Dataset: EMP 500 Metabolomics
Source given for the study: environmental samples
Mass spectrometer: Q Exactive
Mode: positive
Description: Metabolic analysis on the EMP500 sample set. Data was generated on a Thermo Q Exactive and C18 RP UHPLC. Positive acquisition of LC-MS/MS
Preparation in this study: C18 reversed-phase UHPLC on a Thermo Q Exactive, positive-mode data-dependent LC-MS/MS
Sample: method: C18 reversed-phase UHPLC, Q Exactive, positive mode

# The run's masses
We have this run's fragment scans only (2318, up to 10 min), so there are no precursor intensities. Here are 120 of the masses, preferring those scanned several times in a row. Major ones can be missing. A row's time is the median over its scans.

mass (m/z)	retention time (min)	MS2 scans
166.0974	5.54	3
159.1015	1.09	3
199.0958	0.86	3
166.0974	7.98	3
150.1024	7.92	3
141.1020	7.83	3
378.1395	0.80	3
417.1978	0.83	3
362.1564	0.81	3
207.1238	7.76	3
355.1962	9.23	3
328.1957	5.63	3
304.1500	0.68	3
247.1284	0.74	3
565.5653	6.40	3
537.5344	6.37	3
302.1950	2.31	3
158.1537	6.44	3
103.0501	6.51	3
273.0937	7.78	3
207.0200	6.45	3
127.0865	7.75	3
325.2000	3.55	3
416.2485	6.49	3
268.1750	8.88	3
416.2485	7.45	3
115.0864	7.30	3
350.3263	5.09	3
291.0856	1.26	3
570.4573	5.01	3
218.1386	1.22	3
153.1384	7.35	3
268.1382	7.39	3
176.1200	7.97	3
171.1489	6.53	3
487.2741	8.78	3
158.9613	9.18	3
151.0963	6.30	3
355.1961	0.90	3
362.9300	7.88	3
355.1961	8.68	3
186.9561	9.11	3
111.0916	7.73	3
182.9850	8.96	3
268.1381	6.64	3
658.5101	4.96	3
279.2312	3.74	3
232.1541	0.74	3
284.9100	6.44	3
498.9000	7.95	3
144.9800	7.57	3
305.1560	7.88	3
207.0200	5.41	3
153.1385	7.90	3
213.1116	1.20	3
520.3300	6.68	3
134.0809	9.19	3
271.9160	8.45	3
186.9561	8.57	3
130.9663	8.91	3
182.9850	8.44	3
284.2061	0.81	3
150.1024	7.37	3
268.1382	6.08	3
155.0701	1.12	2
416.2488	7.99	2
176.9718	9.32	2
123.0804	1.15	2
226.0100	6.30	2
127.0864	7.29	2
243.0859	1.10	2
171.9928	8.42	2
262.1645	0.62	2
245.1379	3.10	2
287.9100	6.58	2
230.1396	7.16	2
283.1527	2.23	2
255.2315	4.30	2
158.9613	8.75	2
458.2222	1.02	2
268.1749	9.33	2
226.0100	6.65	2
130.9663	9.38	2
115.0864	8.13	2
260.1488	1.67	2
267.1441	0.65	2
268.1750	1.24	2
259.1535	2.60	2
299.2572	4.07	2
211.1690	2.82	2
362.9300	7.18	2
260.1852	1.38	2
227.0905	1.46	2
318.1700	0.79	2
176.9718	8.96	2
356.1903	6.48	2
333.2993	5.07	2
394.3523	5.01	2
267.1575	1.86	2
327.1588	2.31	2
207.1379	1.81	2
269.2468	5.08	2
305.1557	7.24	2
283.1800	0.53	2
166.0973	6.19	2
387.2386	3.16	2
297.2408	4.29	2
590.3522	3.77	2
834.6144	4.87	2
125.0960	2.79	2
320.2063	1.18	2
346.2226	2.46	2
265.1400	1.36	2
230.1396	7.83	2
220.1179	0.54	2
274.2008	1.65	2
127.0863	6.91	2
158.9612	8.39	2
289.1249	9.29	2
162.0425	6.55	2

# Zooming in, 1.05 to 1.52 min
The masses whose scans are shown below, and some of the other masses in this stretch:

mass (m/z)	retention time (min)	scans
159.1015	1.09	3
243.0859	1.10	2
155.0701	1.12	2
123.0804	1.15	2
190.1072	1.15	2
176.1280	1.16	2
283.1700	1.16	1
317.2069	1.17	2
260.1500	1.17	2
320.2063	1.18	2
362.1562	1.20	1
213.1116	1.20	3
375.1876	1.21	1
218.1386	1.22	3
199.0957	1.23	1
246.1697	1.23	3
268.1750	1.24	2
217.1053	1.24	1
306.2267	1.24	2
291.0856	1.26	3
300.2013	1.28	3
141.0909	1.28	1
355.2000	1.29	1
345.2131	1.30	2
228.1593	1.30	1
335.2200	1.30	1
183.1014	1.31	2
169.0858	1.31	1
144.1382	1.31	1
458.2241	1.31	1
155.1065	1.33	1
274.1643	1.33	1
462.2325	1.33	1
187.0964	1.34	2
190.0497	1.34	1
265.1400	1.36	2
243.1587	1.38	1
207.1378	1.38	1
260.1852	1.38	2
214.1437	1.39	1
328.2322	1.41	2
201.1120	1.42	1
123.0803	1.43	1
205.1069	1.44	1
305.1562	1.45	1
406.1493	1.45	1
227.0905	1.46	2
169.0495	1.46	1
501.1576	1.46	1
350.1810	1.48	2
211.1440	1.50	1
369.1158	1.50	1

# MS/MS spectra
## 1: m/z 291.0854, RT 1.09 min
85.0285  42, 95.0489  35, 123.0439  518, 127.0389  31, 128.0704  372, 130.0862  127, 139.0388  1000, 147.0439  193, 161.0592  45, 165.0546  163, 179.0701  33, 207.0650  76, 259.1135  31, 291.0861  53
Likely epicatechin, Oc1cc(O)c2c(c1)OC(c1ccc(O)c(O)c1)C(O)C2 (C15H14O6, [M+H]+). (p = 0.81).
Fragment ions:
m/z 85.0285 C4H5O2+
m/z 123.0439 C7H7O2+
m/z 139.0388 C7H7O3+
m/z 147.0439 C9H7O2+
m/z 161.0592 C10H9O2+
m/z 165.0546 C9H9O3+
m/z 207.0650 C11H11O4+ (C4H4O2 lost)
m/z 291.0861 C15H15O6+ precursor
Chance of each structure for C15H14O6 [M+H]+:
epicatechin, Oc1cc(O)c2c(c1)OC(c1ccc(O)c(O)c1)C(O)C2: 0.81
not listed: 0.19

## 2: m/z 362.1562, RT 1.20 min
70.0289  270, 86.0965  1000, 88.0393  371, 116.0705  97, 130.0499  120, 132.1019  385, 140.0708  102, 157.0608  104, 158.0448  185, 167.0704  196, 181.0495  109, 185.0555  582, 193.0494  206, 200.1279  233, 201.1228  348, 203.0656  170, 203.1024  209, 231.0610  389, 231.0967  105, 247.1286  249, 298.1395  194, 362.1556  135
C14H24N3O8+; most likely C14H23N3O8 as [M+H]+. No structure assigned. (p = 0.98).
Fragment ions:
m/z 70.0289 C3H4NO+
m/z 86.0965 C5H12N+
m/z 88.0393 C3H6NO2+
m/z 116.0705 C5H10NO2+
m/z 130.0499 C5H8NO3+
m/z 132.1019 C6H14NO2+
m/z 140.0708 C7H10NO2+
m/z 157.0608 C6H9N2O3+
m/z 158.0448 C6H8NO4+
m/z 167.0704 C9H11O3+
m/z 181.0495 C9H9O4+
m/z 185.0555 C7H9N2O4+
m/z 193.0494 C10H9O4+
m/z 200.1279 C10H18NO3+
m/z 201.1228 C9H17N2O3+
m/z 203.0656 C7H11N2O5+
m/z 203.1024 C8H15N2O4+
m/z 231.0610 C8H11N2O6+
m/z 231.0967 C9H15N2O5+
m/z 247.1286 C10H19N2O5+
m/z 298.1395 C13H20N3O5+ (CH2O2 + H2O lost)
m/z 362.1556 C14H24N3O8+ precursor
Chance of each structure for C14H23N3O8 [M+H]+:
Asp-Asp-Leu, CC(C)CC(NC(=O)C(CC(=O)O)NC(=O)C(N)CC(=O)O)C(=O)O: 0.08
Asp-Asp-Ile, CCC(C)C(NC(=O)C(CC(=O)O)NC(=O)C(N)CC(=O)O)C(=O)O: 0.07
not listed: 0.85

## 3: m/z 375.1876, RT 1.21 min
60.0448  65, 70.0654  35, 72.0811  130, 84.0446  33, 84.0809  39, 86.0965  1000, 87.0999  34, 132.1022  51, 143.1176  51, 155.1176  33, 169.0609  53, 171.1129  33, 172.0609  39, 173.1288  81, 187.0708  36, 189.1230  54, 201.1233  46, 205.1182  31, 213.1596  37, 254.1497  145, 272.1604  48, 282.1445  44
C15H27N4O7+; most likely C15H26N4O7 as [M+H]+. No structure assigned. (p = 0.97). Likely class: Polypeptides.
Fragment ions:
m/z 60.0448 C2H6NO+
m/z 72.0811 C4H10N+
m/z 86.0965 C5H12N+
m/z 132.1022 C6H14NO2+
m/z 143.1176 C7H15N2O+
m/z 169.0609 C7H9N2O3+
m/z 173.1288 C8H17N2O2+
m/z 189.1230 C8H17N2O3+
m/z 201.1233 C9H17N2O3+
m/z 254.1497 C12H20N3O3+
m/z 272.1604 C12H22N3O4+
m/z 282.1445 C13H20N3O4+ (C2H7NO3 lost)

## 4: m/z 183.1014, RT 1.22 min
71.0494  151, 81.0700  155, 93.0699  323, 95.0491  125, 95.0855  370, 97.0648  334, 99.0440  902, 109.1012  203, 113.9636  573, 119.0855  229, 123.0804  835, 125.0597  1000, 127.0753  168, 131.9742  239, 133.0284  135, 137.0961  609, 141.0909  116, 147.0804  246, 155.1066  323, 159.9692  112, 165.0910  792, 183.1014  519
Composition C10H15O3+; not identified further. (p = 1.00).
Fragment ions:
m/z 71.0494 C4H7O+
m/z 81.0700 C6H9+
m/z 93.0699 C7H9+ (C3H6O3 lost)
m/z 95.0491 C6H7O+ (C4H8O2 lost)
m/z 95.0855 C7H11+ (C3H4O3 lost)
m/z 97.0648 C6H9O+ (C4H6O2 lost)
m/z 99.0440 C5H7O2+ (C5H8O lost)
m/z 109.1012 C8H13+ (C2H2O3 lost)
m/z 119.0855 C9H11+ (CH2O2 + H2O lost)
m/z 123.0804 C8H11O+ (C2H4O2 lost)
m/z 125.0597 C7H9O2+ (C3H6O lost)
m/z 127.0753 C7H11O2+ (C3H4O lost)
m/z 137.0961 C9H13O+ (CH2O2 lost)
m/z 141.0909 C8H13O2+ (C2H2O lost)
m/z 147.0804 C10H11O+ (2 H2O lost)
m/z 155.1066 C9H15O2+ (CO lost)
m/z 165.0910 C10H13O2+ (H2O lost)
m/z 183.1014 C10H15O3+ precursor

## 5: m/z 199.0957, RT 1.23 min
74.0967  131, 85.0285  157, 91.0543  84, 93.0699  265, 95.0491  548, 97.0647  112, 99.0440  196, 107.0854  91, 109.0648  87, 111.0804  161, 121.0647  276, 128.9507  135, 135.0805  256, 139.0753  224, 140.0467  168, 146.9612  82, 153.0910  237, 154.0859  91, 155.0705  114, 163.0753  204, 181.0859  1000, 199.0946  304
C10H15O4+; most likely C10H14O4 as [M+H]+. No structure assigned. (p = 0.88).
Fragment ions:
m/z 85.0285 C4H5O2+
m/z 91.0543 C7H7+
m/z 93.0699 C7H9+
m/z 95.0491 C6H7O+
m/z 97.0647 C6H9O+
m/z 99.0440 C5H7O2+
m/z 107.0854 C8H11+ (C2H4O4 lost)
m/z 109.0648 C7H9O+ (C3H6O3 lost)
m/z 111.0804 C7H11O+ (C3H4O3 lost)
m/z 121.0647 C8H9O+ (C2H6O3 lost)
m/z 135.0805 C9H11O+ (CH2O2 + H2O lost)
m/z 139.0753 C8H11O2+ (C2H4O2 lost)
m/z 140.0467 C7H8O3+•
m/z 153.0910 C9H13O2+ (CH2O2 lost)
m/z 155.0705 C8H11O3+ (C2H4O lost)
m/z 163.0753 C10H11O2+ (2 H2O lost)
m/z 181.0859 C10H13O3+ (H2O lost)
m/z 199.0946 C10H15O4+ precursor

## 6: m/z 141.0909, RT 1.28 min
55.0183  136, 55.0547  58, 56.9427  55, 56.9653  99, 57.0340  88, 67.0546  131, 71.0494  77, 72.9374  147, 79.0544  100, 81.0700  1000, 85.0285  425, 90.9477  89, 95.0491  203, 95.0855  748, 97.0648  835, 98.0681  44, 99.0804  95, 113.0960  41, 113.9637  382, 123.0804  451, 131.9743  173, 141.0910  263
Composition C8H13O2+; not identified further. (p = 1.00).
Fragment ions:
m/z 55.0183 C3H3O+ (C5H10O lost)
m/z 55.0547 C4H7+ (C4H6O2 lost)
m/z 57.0340 C3H5O+ (C5H8O lost)
m/z 67.0546 C5H7+ (C3H6O2 lost)
m/z 71.0494 C4H7O+ (C4H6O lost)
m/z 79.0544 C6H7+ (C2H6O2 lost)
m/z 81.0700 C6H9+ (C2H4O2 lost)
m/z 85.0285 C4H5O2+ (C4H8 lost)
m/z 95.0491 C6H7O+ (C2H6O lost)
m/z 95.0855 C7H11+ (CH2O2 lost)
m/z 97.0648 C6H9O+ (C2H4O lost)
m/z 99.0804 C6H11O+ (C2H2O lost)
m/z 113.0960 C7H13O+ (CO lost)
m/z 123.0804 C8H11O+ (H2O lost)
m/z 141.0910 C8H13O2+ precursor

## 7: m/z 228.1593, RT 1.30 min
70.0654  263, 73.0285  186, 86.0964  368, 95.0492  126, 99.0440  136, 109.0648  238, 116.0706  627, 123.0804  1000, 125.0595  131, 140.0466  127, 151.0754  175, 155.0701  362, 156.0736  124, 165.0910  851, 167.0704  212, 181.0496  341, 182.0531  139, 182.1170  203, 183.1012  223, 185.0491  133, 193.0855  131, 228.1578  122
Composition C12H22NO3+; not identified further. (p = 1.00).
Fragment ions:
m/z 73.0285 C3H5O2+
m/z 95.0492 C6H7O+
m/z 99.0440 C5H7O2+
m/z 109.0648 C7H9O+
m/z 123.0804 C8H11O+
m/z 125.0595 C7H9O2+
m/z 140.0466 C7H8O3+•
m/z 151.0754 C9H11O2+
m/z 155.0701 C8H11O3+ (C4H11N lost)
m/z 165.0910 C10H13O2+
m/z 182.1170 C10H16NO2+ (C2H6O lost)
m/z 183.1012 C10H15O3+ (C2H7N lost)
m/z 228.1578 C12H22NO3+ precursor

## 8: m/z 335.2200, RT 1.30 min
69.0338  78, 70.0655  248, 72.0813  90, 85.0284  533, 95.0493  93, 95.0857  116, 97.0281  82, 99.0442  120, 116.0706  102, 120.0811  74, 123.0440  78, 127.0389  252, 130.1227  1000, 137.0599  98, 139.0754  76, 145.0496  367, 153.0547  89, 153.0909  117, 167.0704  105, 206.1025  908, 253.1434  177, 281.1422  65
Small ions: 153.0547 C8H9O3+, 145.0496 C6H9O4+, 130.1227 C7H16NO+, 127.0389 C6H7O3+, 123.0440 C7H7O2+, 120.0811 C8H10N+, 116.0706 C5H10NO2+, 99.0442 C5H7O2+, 95.0857 C7H11+, 95.0493 C6H7O+, 85.0284 C4H5O2+, 72.0813 C4H10N+, 70.0655 C4H8N+, 69.0338 C4H5O+. Commonly read as 70.0655 (proline immonium), though other structures fit.

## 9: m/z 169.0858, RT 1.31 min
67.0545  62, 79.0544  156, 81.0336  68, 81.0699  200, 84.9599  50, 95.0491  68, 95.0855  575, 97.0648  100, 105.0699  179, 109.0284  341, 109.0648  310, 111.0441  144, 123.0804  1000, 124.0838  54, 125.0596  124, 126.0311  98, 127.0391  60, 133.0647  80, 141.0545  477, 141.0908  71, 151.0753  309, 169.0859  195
Composition C9H13O3+; not identified further. (p = 1.00).
Fragment ions:
m/z 67.0545 C5H7+
m/z 79.0544 C6H7+ (C3H6O3 lost)
m/z 81.0336 C5H5O+ (C4H8O2 lost)
m/z 81.0699 C6H9+ (C3H4O3 lost)
m/z 95.0491 C6H7O+ (C3H6O2 lost)
m/z 95.0855 C7H11+ (C2H2O3 lost)
m/z 97.0648 C6H9O+ (C3H4O2 lost)
m/z 105.0699 C8H9+ (CH2O2 + H2O lost)
m/z 109.0284 C6H5O2+ (C3H8O lost)
m/z 109.0648 C7H9O+ (C2H4O2 lost)
m/z 111.0441 C6H7O2+ (C3H6O lost)
m/z 123.0804 C8H11O+ (CH2O2 lost)
m/z 125.0596 C7H9O2+ (C2H4O lost)
m/z 127.0391 C6H7O3+ (C3H6 lost)
m/z 133.0647 C9H9O+ (2 H2O lost)
m/z 141.0545 C7H9O3+ (C2H4 lost)
m/z 141.0908 C8H13O2+ (CO lost)
m/z 151.0753 C9H11O2+ (H2O lost)
m/z 169.0859 C9H13O3+ precursor

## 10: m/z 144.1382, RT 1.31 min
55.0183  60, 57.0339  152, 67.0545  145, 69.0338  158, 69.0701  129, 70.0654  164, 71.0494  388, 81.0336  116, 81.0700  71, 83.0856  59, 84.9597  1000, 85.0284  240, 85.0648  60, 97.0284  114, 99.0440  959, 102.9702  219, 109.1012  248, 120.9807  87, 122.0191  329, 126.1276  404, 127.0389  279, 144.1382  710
C8H18NO+; most likely C8H17NO as [M+H]+. No structure assigned. Some main peaks are unassigned, so the spectrum may be mixed.

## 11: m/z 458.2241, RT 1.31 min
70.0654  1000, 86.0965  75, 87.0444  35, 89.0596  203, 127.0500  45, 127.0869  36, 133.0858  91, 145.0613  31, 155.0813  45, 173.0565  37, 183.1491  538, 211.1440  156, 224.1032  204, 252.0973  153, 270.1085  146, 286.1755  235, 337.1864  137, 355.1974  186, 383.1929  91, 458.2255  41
C19H32N5O8+; most likely C19H31N5O8 as [M+H]+. No structure assigned. (p = 0.97). Likely class: Polypeptides.
Fragment ions:
m/z 70.0654 C4H8N+
m/z 86.0965 C5H12N+
m/z 89.0596 C4H9O2+
m/z 127.0500 C5H7N2O2+
m/z 133.0858 C6H13O3+
m/z 155.0813 C7H11N2O2+
m/z 183.1491 C10H19N2O+
m/z 211.1440 C11H19N2O2+
m/z 224.1032 C10H14N3O3+
m/z 252.0973 C11H14N3O4+
m/z 270.1085 C11H16N3O5+
m/z 286.1755 C13H24N3O4+
m/z 355.1974 C16H27N4O5+
m/z 383.1929 C17H27N4O6+ (C2H5NO2 lost)
m/z 458.2255 C19H32N5O8+ precursor

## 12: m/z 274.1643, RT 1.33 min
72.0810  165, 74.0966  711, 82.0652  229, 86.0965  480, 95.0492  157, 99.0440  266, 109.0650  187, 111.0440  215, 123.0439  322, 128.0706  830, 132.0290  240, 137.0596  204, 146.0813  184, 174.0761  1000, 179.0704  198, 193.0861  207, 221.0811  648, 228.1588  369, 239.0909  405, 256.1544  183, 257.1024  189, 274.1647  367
Composition C13H24NO5+; not identified further. (p = 0.97).
Fragment ions:
m/z 72.0810 C4H10N+
m/z 74.0966 C4H12N+
m/z 82.0652 C5H8N+
m/z 86.0965 C5H12N+
m/z 95.0492 C6H7O+
m/z 99.0440 C5H7O2+
m/z 109.0650 C7H9O+
m/z 111.0440 C6H7O2+
m/z 123.0439 C7H7O2+
m/z 128.0706 C6H10NO2+
m/z 132.0290 C4H6NO4+
m/z 137.0596 C8H9O2+
m/z 146.0813 C6H12NO3+
m/z 174.0761 C7H12NO4+
m/z 179.0704 C10H11O3+
m/z 193.0861 C11H13O3+
m/z 228.1588 C12H22NO3+ (CH2O2 lost)
m/z 256.1544 C13H22NO4+ (H2O lost)
m/z 274.1647 C13H24NO5+ precursor

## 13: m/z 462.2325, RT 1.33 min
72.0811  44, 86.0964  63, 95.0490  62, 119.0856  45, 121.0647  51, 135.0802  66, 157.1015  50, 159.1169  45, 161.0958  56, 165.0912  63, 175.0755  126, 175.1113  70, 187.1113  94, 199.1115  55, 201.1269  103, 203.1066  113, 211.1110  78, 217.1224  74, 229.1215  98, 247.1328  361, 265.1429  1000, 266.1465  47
C21H36NO10+; most likely C21H32O10 as [M+NH4]+. No structure assigned. (p = 0.98). Likely class: Prenol lipids.
Fragment ions:
m/z 95.0490 C6H7O+
m/z 119.0856 C9H11+
m/z 121.0647 C8H9O+
m/z 135.0802 C9H11O+
m/z 157.1015 C12H13+
m/z 159.1169 C12H15+
m/z 161.0958 C11H13O+
m/z 165.0912 C10H13O2+
m/z 175.0755 C11H11O2+
m/z 175.1113 C12H15O+
m/z 187.1113 C13H15O+
m/z 199.1115 C14H15O+
m/z 201.1269 C14H17O+
m/z 203.1066 C13H15O2+
m/z 211.1110 C15H15O+
m/z 217.1224 C14H17O2+
m/z 229.1215 C15H17O2+
m/z 247.1328 C15H19O3+
m/z 265.1429 C15H21O4+
Chance of each structure for C21H32O10 [M+NH4]+:
dihydrophaseic acid 4-O-glucoside, CC(C=CC1(O)C2(C)COC1(C)CC(OC1OC(CO)C(O)C(O)C1O)C2)=CC(=O)O: 0.27
CC1C2(OC3OC(CO)C(O)C(O)C3O)CC34CC(=O)OC3(CC(O)C4C)C1(C)CO2: 0.05
not listed: 0.68

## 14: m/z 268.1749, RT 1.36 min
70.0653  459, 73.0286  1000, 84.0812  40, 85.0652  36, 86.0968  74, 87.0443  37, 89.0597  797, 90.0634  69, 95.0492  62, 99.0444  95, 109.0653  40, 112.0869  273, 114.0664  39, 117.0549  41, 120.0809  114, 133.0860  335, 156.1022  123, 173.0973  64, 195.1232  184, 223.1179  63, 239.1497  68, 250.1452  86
Composition C11H26NO6+; not identified further. (p = 1.00).
Fragment ions:
m/z 73.0286 C3H5O2+
m/z 89.0597 C4H9O2+
m/z 95.0492 C6H7O+
m/z 99.0444 C5H7O2+
m/z 117.0549 C5H9O3+
m/z 133.0860 C6H13O3+
m/z 156.1022 C8H14NO2+
m/z 195.1232 C8H19O5+ (C3H7NO lost)
m/z 223.1179 C9H19O6+ (C2H7N lost)
m/z 239.1497 C10H23O6+ (CH3N lost)

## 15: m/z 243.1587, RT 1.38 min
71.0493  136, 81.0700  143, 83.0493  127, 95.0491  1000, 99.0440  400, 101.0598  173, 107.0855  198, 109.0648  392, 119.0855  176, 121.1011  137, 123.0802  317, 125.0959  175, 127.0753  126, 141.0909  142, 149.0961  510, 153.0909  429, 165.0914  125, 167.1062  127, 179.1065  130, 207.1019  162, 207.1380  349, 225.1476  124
Composition C13H23O4+; not identified further. (p = 1.00).
Fragment ions:
m/z 71.0493 C4H7O+
m/z 81.0700 C6H9+
m/z 83.0493 C5H7O+
m/z 95.0491 C6H7O+
m/z 99.0440 C5H7O2+
m/z 101.0598 C5H9O2+
m/z 107.0855 C8H11+
m/z 109.0648 C7H9O+
m/z 119.0855 C9H11+
m/z 121.1011 C9H13+
m/z 123.0802 C8H11O+
m/z 125.0959 C8H13O+
m/z 127.0753 C7H11O2+
m/z 141.0909 C8H13O2+
m/z 149.0961 C10H13O+
m/z 153.0909 C9H13O2+ (C4H10O2 lost)
m/z 165.0914 C10H13O2+
m/z 167.1062 C10H15O2+ (C3H8O2 lost)
m/z 179.1065 C11H15O2+
m/z 207.1380 C13H19O2+ (2 H2O lost)
m/z 225.1476 C13H21O3+ (H2O lost)

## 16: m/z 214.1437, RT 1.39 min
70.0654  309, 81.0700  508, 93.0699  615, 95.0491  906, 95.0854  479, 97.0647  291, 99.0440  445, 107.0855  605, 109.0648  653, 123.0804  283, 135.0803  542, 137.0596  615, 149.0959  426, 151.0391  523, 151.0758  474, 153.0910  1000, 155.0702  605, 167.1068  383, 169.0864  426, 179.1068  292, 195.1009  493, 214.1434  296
Composition C11H20NO3+; not identified further. (p = 1.00).
Fragment ions:
m/z 81.0700 C6H9+
m/z 93.0699 C7H9+
m/z 95.0491 C6H7O+
m/z 95.0854 C7H11+
m/z 97.0647 C6H9O+
m/z 99.0440 C5H7O2+
m/z 107.0855 C8H11+
m/z 109.0648 C7H9O+
m/z 123.0804 C8H11O+ (C3H9NO2 lost)
m/z 135.0803 C9H11O+
m/z 137.0596 C8H9O2+
m/z 149.0959 C10H13O+
m/z 151.0758 C9H11O2+
m/z 153.0910 C9H13O2+ (C2H7NO lost)
m/z 155.0702 C8H11O3+ (C3H9N lost)
m/z 167.1068 C10H15O2+ (CH5NO lost)
m/z 169.0864 C9H13O3+ (C2H7N lost)
m/z 179.1068 C11H15O2+ (H2O + NH3 lost)
m/z 214.1434 C11H20NO3+ precursor

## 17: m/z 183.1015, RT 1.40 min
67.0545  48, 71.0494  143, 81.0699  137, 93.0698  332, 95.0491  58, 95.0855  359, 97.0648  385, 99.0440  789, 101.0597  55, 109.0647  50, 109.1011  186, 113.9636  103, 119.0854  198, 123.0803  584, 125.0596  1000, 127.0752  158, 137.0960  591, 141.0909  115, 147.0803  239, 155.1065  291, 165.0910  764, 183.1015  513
Composition C10H15O3+; not identified further. (p = 1.00).
Fragment ions:
m/z 67.0545 C5H7+
m/z 71.0494 C4H7O+
m/z 81.0699 C6H9+
m/z 93.0698 C7H9+ (C3H6O3 lost)
m/z 95.0491 C6H7O+ (C4H8O2 lost)
m/z 95.0855 C7H11+ (C3H4O3 lost)
m/z 97.0648 C6H9O+ (C4H6O2 lost)
m/z 99.0440 C5H7O2+ (C5H8O lost)
m/z 101.0597 C5H9O2+ (C5H6O lost)
m/z 109.0647 C7H9O+ (C3H6O2 lost)
m/z 109.1011 C8H13+ (C2H2O3 lost)
m/z 119.0854 C9H11+ (CH2O2 + H2O lost)
m/z 123.0803 C8H11O+ (C2H4O2 lost)
m/z 125.0596 C7H9O2+ (C3H6O lost)
m/z 127.0752 C7H11O2+ (C3H4O lost)
m/z 137.0960 C9H13O+ (CH2O2 lost)
m/z 141.0909 C8H13O2+ (C2H2O lost)
m/z 147.0803 C10H11O+ (2 H2O lost)
m/z 155.1065 C9H15O2+ (CO lost)
m/z 165.0910 C10H13O2+ (H2O lost)
m/z 183.1015 C10H15O3+ precursor

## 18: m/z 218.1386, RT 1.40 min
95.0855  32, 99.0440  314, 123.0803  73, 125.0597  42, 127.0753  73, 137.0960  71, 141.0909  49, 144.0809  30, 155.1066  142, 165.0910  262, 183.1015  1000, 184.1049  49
C10H20NO4+; most likely C10H16O4 as [M+NH4]+. No structure assigned. (p = 0.99).
Fragment ions:
m/z 99.0440 C5H7O2+
m/z 123.0803 C8H11O+
m/z 125.0597 C7H9O2+
m/z 127.0753 C7H11O2+ (C3H9NO2 lost)
m/z 137.0960 C9H13O+
m/z 141.0909 C8H13O2+ (C2H7NO2 lost)
m/z 155.1066 C9H15O2+ (CH5NO2 lost)
m/z 165.0910 C10H13O2+ (2 H2O + NH3 lost)
m/z 183.1015 C10H15O3+ (H2O + NH3 lost)
Chance of each structure for C10H16O4 [M+NH4]+:
6,9-dioxo-decanoic acid, CC(=O)CCC(=O)CCCCC(=O)O: 0.18
not listed: 0.82

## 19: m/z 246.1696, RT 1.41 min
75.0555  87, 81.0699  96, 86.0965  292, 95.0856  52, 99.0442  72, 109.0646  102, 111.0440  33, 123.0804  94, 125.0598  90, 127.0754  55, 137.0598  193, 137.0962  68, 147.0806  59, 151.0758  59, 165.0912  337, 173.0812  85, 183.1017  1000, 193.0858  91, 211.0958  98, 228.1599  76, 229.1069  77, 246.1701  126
Composition C12H24NO4+; not identified further. (p = 1.00).
Fragment ions:
m/z 81.0699 C6H9+
m/z 95.0856 C7H11+
m/z 99.0442 C5H7O2+
m/z 109.0646 C7H9O+
m/z 123.0804 C8H11O+
m/z 125.0598 C7H9O2+
m/z 127.0754 C7H11O2+
m/z 137.0962 C9H13O+
m/z 147.0806 C10H11O+
m/z 151.0758 C9H11O2+
m/z 165.0912 C10H13O2+
m/z 173.0812 C8H13O4+ (C4H11N lost)
m/z 183.1017 C10H15O3+
m/z 228.1599 C12H22NO3+ (H2O lost)
m/z 246.1701 C12H24NO4+ precursor

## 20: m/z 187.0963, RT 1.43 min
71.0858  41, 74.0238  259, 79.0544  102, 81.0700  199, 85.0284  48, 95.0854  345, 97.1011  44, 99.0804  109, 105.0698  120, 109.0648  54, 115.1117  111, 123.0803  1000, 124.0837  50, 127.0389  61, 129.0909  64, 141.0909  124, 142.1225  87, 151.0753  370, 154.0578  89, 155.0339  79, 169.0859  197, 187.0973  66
Composition C9H15O4+; not identified further. (p = 0.99).
Fragment ions:
m/z 71.0858 C5H11+
m/z 79.0544 C6H7+
m/z 81.0700 C6H9+
m/z 85.0284 C4H5O2+
m/z 95.0854 C7H11+ (C2H4O4 lost)
m/z 97.1011 C7H13+ (C2H2O4 lost)
m/z 99.0804 C6H11O+ (C3H4O3 lost)
m/z 105.0698 C8H9+
m/z 109.0648 C7H9O+ (C2H6O3 lost)
m/z 115.1117 C7H15O+ (C2O3 lost)
m/z 123.0803 C8H11O+ (CH2O2 + H2O lost)
m/z 127.0389 C6H7O3+ (C3H8O lost)
m/z 129.0909 C7H13O2+ (C2H2O2 lost)
m/z 141.0909 C8H13O2+ (CH2O2 lost)
m/z 151.0753 C9H11O2+ (2 H2O lost)
m/z 169.0859 C9H13O3+ (H2O lost)
m/z 187.0973 C9H15O4+ precursor

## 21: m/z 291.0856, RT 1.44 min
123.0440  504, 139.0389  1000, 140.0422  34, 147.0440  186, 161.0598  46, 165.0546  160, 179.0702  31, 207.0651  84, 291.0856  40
[M+H]+ of epicatechin (C15H14O6); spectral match. Oc1cc(O)c2c(c1)OC(c1ccc(O)c(O)c1)C(O)C2 Ambiguous: 3`,4,4`,5,7-Pentahydroxyflavan (Oc1cc(O)c2c(c1)OC(c1ccc(O)c(O)c1)CC2O) fits too.
Fragment ions:
m/z 123.0440 C7H7O2+
m/z 139.0389 C7H7O3+
m/z 147.0440 C9H7O2+
m/z 161.0598 C10H9O2+
m/z 165.0546 C9H9O3+
m/z 179.0702 C10H11O3+
m/z 207.0651 C11H11O4+ (C4H4O2 lost)
m/z 291.0856 C15H15O6+ precursor

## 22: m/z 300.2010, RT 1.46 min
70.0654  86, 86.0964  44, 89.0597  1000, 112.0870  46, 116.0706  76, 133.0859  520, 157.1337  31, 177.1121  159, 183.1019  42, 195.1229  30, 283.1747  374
Best structure, with high confidence: Hexaethylene glycol, OCCOCCOCCOCCOCCOCCO (C12H26O7, [M+NH4]+). (p = 0.92).
Fragment ions:
m/z 89.0597 C4H9O2+ (piece *CCOCCO)
m/z 133.0859 C6H13O3+ (piece *CCOCCOCCO)
m/z 183.1019 C10H15O3+
m/z 283.1747 C12H27O7+ (NH3 lost)
Chance of each structure for C12H26O7 [M+NH4]+:
Hexaethylene glycol, OCCOCCOCCOCCOCCOCCO: 0.92
not listed: 0.08

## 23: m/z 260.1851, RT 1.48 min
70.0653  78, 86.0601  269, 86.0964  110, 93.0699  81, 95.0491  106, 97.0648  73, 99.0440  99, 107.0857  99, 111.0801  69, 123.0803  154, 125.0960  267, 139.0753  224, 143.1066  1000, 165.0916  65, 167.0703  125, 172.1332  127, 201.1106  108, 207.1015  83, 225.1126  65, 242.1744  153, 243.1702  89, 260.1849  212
Composition C13H26NO4+; not identified further. (p = 0.99).
Fragment ions:
m/z 93.0699 C7H9+
m/z 95.0491 C6H7O+
m/z 97.0648 C6H9O+
m/z 99.0440 C5H7O2+
m/z 107.0857 C8H11+
m/z 111.0801 C7H11O+
m/z 123.0803 C8H11O+
m/z 125.0960 C8H13O+
m/z 139.0753 C8H11O2+
m/z 143.1066 C8H15O2+
m/z 165.0916 C10H13O2+
m/z 172.1332 C9H18NO2+ (C4H8O2 lost)
m/z 242.1744 C13H24NO3+ (H2O lost)
m/z 260.1849 C13H26NO4+ precursor

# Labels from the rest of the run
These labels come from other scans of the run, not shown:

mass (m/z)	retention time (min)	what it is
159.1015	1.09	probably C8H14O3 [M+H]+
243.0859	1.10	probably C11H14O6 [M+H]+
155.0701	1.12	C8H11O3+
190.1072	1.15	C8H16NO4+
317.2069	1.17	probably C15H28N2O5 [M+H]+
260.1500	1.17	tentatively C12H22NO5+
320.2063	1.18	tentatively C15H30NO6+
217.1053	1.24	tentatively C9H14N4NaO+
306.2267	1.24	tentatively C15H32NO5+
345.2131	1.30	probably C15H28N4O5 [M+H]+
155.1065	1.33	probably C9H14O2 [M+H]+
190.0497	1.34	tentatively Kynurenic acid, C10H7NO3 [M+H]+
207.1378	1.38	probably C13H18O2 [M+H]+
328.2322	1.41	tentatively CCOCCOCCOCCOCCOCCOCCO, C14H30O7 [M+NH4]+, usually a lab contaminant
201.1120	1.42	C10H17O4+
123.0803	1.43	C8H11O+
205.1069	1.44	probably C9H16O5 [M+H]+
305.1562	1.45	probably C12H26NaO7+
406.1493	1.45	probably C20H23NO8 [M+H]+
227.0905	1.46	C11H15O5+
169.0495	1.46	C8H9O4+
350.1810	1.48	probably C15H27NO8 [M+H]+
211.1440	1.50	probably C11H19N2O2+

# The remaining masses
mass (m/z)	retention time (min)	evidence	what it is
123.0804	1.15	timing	probably [M+H-2H2O]+ of the molecule that gives 159.1015 (C8H14O3)
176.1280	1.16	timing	probably [M+NH4]+ of the molecule that gives 159.1015 (C8H14O3)
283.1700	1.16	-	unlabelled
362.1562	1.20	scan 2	probably C14H23N3O8 [M+H]+
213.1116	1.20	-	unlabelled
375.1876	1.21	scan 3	probably C15H26N4O7 [M+H]+
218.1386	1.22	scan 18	probably C10H16O4 [M+NH4]+
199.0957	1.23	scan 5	probably C10H14O4 [M+H]+
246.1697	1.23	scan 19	C12H24NO4+
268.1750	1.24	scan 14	C11H26NO6+
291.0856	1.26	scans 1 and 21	likely epicatechin, C15H14O6 [M+H]+
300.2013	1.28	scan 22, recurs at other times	Hexaethylene glycol, C12H26O7 [M+NH4]+, usually a lab contaminant (perhaps background, or a peak's tail)
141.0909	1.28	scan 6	C8H13O2+
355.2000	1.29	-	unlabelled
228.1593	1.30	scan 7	C12H22NO3+
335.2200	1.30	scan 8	unlabelled
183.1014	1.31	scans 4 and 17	C10H15O3+
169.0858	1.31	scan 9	C9H13O3+
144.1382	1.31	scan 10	probably C8H17NO [M+H]+ (the spectrum may be mixed)
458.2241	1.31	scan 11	probably C19H31N5O8 [M+H]+
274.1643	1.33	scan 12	C13H24NO5+
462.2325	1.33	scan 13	probably C21H32O10 [M+NH4]+
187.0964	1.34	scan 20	C9H15O4+
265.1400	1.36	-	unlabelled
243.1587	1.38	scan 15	C13H23O4+
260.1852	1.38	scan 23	C13H26NO4+
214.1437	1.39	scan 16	C11H20NO3+
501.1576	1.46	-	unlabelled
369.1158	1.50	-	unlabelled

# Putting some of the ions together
- At 1.09 min, 3 masses probably come from one molecule, C8H14O3: 159.1015 [M+H]+, 176.1280 [M+NH4]+ and 123.0804 [M+H-2H2O]+.